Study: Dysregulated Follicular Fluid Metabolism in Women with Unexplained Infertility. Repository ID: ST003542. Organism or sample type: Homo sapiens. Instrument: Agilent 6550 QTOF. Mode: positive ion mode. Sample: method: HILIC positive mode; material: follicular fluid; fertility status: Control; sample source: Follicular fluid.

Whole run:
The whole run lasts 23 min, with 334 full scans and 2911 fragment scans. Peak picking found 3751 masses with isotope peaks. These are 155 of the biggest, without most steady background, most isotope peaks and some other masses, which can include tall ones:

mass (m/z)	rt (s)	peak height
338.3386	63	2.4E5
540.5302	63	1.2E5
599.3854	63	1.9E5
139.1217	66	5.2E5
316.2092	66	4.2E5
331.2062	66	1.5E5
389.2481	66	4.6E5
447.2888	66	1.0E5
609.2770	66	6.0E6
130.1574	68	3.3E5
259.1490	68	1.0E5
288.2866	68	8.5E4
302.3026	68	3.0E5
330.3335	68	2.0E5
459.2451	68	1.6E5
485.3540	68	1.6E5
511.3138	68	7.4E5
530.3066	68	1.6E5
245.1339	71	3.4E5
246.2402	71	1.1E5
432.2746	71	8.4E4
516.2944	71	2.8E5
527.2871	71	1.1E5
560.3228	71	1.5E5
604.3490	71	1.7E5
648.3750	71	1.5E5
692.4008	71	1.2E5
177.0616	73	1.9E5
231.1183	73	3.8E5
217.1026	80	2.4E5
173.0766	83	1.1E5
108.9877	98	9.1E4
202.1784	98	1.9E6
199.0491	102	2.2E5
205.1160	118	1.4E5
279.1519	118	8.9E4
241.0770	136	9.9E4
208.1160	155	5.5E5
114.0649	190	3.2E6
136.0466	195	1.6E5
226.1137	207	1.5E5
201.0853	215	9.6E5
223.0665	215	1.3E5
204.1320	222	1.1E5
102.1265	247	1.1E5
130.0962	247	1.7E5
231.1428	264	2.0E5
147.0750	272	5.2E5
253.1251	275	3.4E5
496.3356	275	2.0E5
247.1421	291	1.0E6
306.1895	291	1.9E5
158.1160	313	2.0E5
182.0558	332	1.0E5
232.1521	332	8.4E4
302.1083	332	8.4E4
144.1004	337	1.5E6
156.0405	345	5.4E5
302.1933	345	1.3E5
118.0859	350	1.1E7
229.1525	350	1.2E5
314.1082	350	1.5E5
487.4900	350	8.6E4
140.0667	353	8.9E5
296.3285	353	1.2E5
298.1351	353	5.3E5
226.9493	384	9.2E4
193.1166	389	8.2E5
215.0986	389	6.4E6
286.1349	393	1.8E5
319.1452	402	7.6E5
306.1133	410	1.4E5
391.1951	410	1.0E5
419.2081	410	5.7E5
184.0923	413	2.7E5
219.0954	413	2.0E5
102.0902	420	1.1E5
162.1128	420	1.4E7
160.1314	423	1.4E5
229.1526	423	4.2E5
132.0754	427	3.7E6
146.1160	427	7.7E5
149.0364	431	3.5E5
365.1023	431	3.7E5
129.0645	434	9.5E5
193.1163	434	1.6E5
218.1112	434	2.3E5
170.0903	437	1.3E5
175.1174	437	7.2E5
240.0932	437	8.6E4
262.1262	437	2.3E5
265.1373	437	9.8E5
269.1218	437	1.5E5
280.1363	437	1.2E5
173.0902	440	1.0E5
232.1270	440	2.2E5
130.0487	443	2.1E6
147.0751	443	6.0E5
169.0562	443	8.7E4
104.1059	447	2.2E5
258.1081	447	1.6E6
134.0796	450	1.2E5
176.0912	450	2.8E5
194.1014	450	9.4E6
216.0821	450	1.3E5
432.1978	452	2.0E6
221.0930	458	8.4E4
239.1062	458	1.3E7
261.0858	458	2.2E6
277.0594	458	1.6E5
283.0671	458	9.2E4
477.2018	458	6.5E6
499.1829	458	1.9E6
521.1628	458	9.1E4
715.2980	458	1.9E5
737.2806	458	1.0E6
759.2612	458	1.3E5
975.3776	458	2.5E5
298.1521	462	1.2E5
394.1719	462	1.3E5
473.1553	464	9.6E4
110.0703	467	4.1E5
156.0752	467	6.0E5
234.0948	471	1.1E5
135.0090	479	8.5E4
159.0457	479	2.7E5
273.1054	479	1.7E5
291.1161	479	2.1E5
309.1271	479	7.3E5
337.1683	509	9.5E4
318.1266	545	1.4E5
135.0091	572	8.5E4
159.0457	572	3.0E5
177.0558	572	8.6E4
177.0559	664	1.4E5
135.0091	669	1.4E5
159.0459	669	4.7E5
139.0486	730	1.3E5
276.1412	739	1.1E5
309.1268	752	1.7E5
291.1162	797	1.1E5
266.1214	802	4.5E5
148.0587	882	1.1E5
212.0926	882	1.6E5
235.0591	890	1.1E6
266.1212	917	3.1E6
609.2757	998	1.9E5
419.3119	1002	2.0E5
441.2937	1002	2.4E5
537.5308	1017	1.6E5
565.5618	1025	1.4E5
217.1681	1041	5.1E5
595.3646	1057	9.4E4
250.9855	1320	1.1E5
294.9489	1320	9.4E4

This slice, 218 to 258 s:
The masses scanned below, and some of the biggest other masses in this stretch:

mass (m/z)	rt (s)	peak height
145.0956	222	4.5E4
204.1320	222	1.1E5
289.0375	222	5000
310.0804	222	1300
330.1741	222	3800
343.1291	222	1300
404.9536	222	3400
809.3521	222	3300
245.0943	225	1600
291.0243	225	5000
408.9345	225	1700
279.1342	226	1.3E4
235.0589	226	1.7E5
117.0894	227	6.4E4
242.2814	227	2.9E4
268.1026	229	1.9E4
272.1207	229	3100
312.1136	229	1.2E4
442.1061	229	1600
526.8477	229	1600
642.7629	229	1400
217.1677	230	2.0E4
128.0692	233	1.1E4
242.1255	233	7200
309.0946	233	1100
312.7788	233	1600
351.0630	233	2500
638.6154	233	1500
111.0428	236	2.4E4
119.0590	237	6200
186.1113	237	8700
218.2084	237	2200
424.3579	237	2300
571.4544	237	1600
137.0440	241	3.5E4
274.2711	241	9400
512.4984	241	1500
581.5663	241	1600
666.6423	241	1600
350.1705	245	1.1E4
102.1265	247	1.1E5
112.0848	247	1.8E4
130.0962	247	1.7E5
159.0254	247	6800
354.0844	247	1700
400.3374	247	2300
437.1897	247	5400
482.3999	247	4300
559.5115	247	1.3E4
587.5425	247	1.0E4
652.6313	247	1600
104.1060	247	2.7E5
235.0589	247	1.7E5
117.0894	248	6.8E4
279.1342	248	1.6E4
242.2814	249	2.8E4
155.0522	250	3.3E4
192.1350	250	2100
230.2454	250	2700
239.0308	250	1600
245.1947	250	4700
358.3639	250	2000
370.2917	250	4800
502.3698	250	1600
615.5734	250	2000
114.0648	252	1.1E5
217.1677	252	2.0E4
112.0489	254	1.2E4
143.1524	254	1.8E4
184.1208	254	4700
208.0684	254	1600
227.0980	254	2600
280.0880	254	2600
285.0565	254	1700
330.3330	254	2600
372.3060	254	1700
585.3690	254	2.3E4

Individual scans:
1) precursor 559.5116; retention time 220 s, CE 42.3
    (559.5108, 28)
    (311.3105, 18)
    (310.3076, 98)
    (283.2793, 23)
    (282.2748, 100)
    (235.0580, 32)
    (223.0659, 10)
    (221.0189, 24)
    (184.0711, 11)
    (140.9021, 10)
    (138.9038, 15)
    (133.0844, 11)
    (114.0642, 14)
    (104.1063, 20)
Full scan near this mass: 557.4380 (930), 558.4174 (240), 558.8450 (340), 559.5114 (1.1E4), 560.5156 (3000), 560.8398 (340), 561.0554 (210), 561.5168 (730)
Ion formula probably C34H68N2NaO2+. This ion alone may not settle the call. Some main peaks are unassigned, so the spectrum may be mixed.

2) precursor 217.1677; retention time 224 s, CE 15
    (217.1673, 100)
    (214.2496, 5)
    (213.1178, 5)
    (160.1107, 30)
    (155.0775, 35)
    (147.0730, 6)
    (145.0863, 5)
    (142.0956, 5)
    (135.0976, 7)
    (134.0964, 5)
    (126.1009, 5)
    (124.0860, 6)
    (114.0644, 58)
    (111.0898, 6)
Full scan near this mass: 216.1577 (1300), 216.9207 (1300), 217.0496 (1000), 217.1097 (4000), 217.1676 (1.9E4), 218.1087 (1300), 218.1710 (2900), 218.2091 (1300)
By mass alone: 160.1107 C11H14N+.

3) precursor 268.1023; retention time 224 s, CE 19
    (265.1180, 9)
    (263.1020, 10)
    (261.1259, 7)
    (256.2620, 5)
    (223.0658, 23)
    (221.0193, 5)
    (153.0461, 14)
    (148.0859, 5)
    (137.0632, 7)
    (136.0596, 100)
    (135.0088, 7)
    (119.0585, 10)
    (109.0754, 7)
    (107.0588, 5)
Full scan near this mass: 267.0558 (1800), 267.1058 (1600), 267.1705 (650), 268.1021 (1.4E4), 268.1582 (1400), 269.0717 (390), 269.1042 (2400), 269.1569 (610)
Ion formula C10H14N5O4+; adduct and structure open.
Peak assignments:
  107.0588 = C6H7N2+
  109.0754 = C6H9N2+
  119.0585 = C7H7N2+
  136.0596 = C4H10NO4+
  148.0859 = C8H10N3+
Possible structures for C10H13N5O4 [M+H]+ (probability):
  Adenosine, Nc1ncnc2c1ncn2C1OC(CO)C(O)C1O 0.10
  2-(hydroxymethyl)-5-(2-imino-1H-purin-9-yl)oxolane-3,4-diol, N=c1nc2c(c[nH]1)ncn2C1OC(CO)C(O)C1O 0.05
  not listed 0.85

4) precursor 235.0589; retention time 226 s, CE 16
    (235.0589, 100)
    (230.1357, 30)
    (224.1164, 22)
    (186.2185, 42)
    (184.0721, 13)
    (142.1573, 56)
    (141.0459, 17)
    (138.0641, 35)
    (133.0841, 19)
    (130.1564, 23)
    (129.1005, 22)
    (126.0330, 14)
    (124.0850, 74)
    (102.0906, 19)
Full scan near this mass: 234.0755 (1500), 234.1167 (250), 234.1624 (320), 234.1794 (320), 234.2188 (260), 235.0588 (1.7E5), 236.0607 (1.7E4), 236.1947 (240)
By mass alone: 138.0641 C6H8N3O+, 124.0850 C6H10N3+, 102.0906 C5H12NO+.

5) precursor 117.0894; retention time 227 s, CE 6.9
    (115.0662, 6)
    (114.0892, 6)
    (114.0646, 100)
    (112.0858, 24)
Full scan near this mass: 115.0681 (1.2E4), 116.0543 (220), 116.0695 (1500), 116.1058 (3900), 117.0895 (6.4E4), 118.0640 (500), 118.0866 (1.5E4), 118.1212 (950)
No annotation.

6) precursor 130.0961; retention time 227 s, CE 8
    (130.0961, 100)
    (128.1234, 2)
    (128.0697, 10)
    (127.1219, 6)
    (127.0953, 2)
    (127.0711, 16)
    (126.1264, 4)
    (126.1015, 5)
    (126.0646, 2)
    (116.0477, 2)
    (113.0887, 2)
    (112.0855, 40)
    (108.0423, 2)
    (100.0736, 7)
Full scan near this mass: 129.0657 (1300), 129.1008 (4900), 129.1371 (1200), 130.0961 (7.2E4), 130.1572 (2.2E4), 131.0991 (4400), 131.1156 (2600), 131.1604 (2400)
Ion formula probably C5H12N3O+.

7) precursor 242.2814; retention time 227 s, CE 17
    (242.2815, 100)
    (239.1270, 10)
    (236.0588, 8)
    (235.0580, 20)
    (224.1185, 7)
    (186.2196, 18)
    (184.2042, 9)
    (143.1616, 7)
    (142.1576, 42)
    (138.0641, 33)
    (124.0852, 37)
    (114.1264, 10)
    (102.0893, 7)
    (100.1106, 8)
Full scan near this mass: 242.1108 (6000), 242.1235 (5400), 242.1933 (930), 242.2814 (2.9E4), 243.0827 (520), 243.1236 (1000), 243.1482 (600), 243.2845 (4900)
Ion formula probably C16H36N+.

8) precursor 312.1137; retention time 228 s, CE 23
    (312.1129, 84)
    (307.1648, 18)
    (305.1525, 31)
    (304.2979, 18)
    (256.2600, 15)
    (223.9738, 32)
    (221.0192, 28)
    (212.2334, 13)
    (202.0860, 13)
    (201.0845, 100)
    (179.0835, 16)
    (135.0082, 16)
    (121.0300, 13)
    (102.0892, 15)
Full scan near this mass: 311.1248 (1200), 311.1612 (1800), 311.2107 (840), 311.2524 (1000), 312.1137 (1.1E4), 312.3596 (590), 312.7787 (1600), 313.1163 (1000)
Unknown.

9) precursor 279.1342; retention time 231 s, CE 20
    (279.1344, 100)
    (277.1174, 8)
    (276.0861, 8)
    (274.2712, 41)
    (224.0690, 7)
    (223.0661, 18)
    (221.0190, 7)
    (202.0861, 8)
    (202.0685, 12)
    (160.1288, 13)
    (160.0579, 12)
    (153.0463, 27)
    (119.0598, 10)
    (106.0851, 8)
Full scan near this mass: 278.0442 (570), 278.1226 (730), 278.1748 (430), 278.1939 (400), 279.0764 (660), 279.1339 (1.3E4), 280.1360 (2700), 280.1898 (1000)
By mass alone: 106.0851 C4H12NO2+.

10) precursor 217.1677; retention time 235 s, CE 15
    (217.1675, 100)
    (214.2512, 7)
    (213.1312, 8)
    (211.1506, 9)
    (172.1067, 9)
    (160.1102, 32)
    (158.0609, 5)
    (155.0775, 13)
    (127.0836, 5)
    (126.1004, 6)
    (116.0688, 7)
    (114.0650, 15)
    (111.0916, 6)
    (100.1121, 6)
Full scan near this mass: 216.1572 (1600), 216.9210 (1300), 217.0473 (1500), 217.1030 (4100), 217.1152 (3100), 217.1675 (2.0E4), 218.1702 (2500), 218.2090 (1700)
By mass alone: 160.1102 C11H14N+, 111.0916 C6H11N2+, 100.1121 C6H14N+.

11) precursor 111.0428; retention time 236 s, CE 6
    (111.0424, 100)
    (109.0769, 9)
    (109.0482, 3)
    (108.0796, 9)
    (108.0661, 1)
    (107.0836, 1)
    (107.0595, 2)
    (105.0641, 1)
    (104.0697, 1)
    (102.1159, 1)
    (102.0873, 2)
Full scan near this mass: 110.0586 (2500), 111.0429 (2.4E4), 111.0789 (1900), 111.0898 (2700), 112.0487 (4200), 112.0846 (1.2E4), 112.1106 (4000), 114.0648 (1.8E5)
Ion formula C6H7O2+; adduct and structure open. Possibly formed in the source.

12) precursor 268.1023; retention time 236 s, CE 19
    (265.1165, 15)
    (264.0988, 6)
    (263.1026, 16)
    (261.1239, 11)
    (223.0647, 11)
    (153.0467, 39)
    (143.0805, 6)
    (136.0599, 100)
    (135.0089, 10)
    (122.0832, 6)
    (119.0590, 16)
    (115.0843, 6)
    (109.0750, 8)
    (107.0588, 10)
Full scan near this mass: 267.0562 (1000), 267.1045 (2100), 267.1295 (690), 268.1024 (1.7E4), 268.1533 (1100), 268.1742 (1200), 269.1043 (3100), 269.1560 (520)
Ion formula probably C10H14N5O4+.
Peak assignments:
  107.0588 = C6H7N2+
  109.0750 = C6H9N2+
  119.0590 = C7H7N2+
  143.0805 = C6H11N2O2+

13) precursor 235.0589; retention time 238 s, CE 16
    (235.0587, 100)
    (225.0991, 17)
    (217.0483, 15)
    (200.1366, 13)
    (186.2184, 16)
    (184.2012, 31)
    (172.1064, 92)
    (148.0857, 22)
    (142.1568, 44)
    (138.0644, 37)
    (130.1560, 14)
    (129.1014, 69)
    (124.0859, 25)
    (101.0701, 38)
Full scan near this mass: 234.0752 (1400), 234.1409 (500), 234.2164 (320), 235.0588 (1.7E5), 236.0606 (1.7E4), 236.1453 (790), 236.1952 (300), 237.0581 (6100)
Losses from the precursor: H2O to 217.0483. By mass alone: 138.0644 C6H8N3O+, 101.0701 C4H9N2O+.

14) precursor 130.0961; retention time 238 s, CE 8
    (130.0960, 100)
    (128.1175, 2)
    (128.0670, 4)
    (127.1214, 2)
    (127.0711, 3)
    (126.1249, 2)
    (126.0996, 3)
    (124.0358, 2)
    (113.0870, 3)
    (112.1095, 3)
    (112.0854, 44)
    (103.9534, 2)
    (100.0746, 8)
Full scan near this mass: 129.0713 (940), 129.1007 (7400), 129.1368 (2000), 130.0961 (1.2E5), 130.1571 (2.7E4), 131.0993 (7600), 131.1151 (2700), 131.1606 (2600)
Ion formula probably C5H12N3O+.
Peak assignments:
  112.0854 = C5H10N3+
  130.0960 = precursor

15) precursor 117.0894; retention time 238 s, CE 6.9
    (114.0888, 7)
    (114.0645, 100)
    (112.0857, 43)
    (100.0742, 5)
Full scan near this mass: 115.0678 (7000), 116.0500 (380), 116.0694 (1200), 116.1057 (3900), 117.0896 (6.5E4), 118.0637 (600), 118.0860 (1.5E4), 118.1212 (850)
Ion formula probably C6H13O2+. Possibly formed in the source. Some main peaks are unassigned, so the spectrum may be mixed.

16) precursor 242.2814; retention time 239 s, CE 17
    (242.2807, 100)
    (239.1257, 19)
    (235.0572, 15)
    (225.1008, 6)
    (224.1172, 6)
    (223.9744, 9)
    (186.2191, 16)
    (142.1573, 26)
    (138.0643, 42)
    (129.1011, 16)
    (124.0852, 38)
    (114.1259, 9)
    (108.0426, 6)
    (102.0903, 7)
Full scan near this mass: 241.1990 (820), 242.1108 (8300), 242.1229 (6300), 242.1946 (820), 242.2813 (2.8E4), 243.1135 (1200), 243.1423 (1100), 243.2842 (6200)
Ion formula probably C16H36N+.

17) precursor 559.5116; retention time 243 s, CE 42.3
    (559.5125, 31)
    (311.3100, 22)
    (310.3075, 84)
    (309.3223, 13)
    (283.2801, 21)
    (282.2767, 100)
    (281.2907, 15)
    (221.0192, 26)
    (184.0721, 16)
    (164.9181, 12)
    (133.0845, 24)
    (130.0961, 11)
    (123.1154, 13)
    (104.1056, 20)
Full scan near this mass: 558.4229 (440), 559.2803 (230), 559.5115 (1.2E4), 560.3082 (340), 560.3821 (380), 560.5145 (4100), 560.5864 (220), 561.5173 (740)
Ion C34H68N2NaO2+, likely [M+Na]+ of C34H68N2O2; structure open. This ion alone may not settle the call.
Peak assignments:
  104.1056 = C5H14NO+
  123.1154 = C9H15+
  282.2767 = C18H36NO+
  309.3223 = C20H41N2+
  310.3075 = C20H40NO+
  559.5125 = precursor

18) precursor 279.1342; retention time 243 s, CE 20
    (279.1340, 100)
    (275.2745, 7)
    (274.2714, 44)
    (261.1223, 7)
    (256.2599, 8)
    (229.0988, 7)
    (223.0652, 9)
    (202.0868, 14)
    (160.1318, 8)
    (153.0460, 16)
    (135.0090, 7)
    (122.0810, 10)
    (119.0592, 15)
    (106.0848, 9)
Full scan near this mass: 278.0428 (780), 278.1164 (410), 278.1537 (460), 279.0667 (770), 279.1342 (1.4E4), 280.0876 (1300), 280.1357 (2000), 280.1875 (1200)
Losses from the precursor: H2O to 261.1223. By mass alone: 119.0592 C7H7N2+, 106.0848 C4H12NO2+.

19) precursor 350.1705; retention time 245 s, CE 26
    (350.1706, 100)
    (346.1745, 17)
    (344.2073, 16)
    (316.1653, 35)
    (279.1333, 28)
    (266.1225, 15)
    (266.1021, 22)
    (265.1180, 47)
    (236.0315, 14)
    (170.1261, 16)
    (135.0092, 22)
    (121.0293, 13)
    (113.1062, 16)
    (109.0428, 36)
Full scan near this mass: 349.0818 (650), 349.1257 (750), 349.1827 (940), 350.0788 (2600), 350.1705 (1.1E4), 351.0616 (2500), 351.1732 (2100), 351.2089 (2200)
By mass alone: 113.1062 C6H13N2+.

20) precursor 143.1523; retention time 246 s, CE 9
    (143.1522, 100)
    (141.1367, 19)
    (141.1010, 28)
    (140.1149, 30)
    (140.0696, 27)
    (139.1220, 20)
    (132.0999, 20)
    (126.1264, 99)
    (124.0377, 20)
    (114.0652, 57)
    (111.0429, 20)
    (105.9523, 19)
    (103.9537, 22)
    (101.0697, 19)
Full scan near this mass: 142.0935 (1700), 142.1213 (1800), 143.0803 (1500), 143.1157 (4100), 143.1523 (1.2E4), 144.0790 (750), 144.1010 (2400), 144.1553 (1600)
Losses from the precursor: NH3 to 126.1264. By mass alone: 141.1367 C8H17N2+, 126.1264 C8H16N+.

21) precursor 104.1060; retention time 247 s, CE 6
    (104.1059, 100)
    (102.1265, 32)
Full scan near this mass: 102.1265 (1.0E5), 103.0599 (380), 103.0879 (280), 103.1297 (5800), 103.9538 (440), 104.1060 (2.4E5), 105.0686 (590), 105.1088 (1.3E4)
Ion formula probably C5H14NO+. Possibly formed in the source.

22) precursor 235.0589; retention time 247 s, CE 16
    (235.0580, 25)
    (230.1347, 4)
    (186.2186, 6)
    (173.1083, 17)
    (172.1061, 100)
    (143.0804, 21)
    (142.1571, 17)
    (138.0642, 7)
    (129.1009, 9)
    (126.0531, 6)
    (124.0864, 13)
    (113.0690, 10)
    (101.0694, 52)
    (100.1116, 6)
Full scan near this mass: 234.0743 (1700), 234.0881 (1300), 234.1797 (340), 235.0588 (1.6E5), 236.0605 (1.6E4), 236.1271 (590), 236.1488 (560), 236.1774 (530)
By mass alone: 143.0804 C6H11N2O2+, 138.0642 C6H8N3O+, 101.0694 C4H9N2O+.

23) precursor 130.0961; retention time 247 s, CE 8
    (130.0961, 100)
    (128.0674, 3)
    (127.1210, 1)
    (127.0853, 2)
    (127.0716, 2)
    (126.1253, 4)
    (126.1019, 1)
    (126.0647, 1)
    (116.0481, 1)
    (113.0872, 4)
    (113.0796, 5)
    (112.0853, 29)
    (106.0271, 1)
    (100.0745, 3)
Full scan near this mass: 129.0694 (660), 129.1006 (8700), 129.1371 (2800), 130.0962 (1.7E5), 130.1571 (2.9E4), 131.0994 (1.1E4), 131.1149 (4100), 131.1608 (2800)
Ion formula probably C5H12N3O+.
Peak assignments:
  112.0853 = C5H10N3+
  130.0961 = precursor

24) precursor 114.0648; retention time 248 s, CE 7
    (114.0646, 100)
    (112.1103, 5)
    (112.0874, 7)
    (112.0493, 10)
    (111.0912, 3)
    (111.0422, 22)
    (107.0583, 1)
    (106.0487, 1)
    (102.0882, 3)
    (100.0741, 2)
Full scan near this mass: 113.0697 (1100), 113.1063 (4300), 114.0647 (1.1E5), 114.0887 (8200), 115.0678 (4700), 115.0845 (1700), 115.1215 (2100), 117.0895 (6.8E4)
By mass alone: 112.0493 C4H6N3O+.

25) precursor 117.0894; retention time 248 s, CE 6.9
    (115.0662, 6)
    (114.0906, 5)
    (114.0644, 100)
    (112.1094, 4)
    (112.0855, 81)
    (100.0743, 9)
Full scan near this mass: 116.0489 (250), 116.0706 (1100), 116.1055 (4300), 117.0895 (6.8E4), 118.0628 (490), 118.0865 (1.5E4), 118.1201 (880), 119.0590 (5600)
Unknown.

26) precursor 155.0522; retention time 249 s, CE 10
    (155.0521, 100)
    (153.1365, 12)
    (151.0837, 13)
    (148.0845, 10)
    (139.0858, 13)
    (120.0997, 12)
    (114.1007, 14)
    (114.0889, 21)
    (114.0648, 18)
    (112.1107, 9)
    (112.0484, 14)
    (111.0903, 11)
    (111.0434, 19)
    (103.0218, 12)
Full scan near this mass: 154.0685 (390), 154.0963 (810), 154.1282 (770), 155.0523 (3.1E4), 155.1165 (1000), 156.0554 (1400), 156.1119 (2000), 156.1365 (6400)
Unassigned.

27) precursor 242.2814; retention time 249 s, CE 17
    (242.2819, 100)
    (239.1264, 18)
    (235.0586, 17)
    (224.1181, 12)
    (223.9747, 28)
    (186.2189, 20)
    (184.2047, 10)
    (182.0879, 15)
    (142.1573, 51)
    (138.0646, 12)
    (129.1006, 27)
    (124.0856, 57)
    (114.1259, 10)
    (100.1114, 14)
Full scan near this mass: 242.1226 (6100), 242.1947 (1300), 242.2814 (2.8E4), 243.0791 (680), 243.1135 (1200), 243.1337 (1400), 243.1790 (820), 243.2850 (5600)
Ion formula probably C16H36N+.

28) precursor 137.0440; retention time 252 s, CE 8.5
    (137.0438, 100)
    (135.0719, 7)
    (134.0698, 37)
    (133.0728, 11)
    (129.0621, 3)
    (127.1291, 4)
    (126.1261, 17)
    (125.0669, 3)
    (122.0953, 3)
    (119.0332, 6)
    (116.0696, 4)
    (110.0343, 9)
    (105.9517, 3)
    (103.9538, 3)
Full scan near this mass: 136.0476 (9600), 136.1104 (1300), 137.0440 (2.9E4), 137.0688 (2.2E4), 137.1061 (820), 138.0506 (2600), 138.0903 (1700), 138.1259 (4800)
Ion formula probably C5H5N4O+. The call may need more than this one scan.

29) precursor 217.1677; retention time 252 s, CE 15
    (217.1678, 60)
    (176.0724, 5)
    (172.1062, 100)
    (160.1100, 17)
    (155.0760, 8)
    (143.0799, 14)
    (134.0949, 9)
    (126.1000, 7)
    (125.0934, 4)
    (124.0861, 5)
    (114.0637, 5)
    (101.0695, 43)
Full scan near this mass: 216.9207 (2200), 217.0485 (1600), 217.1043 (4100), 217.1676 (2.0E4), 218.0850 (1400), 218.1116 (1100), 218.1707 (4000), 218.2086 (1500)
By mass alone: 160.1100 C11H14N+, 134.0949 C9H12N+.

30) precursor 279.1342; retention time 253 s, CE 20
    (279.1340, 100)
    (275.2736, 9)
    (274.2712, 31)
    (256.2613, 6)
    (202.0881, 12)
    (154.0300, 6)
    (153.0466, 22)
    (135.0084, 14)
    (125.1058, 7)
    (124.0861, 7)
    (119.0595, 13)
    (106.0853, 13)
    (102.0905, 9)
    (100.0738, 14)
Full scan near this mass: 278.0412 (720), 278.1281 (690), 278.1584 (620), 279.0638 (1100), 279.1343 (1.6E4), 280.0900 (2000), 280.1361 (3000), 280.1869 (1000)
By mass alone: 125.1058 C7H13N2+, 119.0595 C7H7N2+, 106.0853 C4H12NO2+.

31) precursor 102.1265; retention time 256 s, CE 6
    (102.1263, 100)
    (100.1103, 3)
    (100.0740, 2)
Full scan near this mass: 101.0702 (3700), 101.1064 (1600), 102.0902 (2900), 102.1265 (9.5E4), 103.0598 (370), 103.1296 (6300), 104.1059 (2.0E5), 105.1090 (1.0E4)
Ion formula probably C6H16N+.

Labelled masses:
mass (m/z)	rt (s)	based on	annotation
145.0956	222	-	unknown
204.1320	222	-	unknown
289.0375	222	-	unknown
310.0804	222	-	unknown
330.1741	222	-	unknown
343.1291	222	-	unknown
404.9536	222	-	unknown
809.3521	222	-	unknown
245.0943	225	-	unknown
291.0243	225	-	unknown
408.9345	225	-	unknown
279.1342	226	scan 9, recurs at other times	unknown (perhaps background, or a peak's tail)
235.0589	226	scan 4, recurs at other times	unknown (perhaps background, or a peak's tail)
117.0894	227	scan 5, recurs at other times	unknown (perhaps background, or a peak's tail)
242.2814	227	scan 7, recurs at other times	tentatively C16H36N+ (perhaps background, or a peak's tail)
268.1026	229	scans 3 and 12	C10H14N5O4+
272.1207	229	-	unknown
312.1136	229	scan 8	unknown
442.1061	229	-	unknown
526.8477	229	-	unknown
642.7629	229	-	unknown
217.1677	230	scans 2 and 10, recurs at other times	unknown (perhaps background, or a peak's tail)
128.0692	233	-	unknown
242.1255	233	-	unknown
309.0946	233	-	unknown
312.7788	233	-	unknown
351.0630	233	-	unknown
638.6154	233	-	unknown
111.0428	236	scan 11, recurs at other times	probably C6H7O2+ (perhaps background, or a peak's tail)
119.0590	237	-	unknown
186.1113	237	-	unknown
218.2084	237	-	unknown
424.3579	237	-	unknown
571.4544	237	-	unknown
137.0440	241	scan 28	tentatively C5H5N4O+
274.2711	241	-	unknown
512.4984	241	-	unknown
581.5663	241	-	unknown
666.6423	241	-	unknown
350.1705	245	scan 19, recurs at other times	unknown (perhaps background, or a peak's tail)
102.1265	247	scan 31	tentatively C6H16N+
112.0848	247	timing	probably an in-source fragment of the molecule that gives 130.0962 (tentatively C5H12N3O+)
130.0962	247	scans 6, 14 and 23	tentatively C5H12N3O+
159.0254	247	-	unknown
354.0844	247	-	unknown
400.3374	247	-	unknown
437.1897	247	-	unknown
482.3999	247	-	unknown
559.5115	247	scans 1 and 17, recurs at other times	probably C34H68N2O2 [M+Na]+ (perhaps background, or a peak's tail)
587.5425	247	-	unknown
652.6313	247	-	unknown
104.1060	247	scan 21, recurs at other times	tentatively C5H14NO+ (perhaps background, or a peak's tail)
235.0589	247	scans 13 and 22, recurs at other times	unknown (perhaps background, or a peak's tail)
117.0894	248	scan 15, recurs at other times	tentatively C6H13O2+ (the spectrum may be mixed) (perhaps background, or a peak's tail)
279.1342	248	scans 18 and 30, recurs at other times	unknown (perhaps background, or a peak's tail)
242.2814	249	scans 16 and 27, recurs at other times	tentatively C16H36N+ (perhaps background, or a peak's tail)
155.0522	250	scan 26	unknown
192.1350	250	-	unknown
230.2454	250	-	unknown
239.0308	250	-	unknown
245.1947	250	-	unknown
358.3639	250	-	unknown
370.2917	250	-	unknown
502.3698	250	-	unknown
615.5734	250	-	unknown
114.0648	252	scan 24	unknown
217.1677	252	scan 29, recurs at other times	unknown (perhaps background, or a peak's tail)
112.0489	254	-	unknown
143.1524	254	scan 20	unknown
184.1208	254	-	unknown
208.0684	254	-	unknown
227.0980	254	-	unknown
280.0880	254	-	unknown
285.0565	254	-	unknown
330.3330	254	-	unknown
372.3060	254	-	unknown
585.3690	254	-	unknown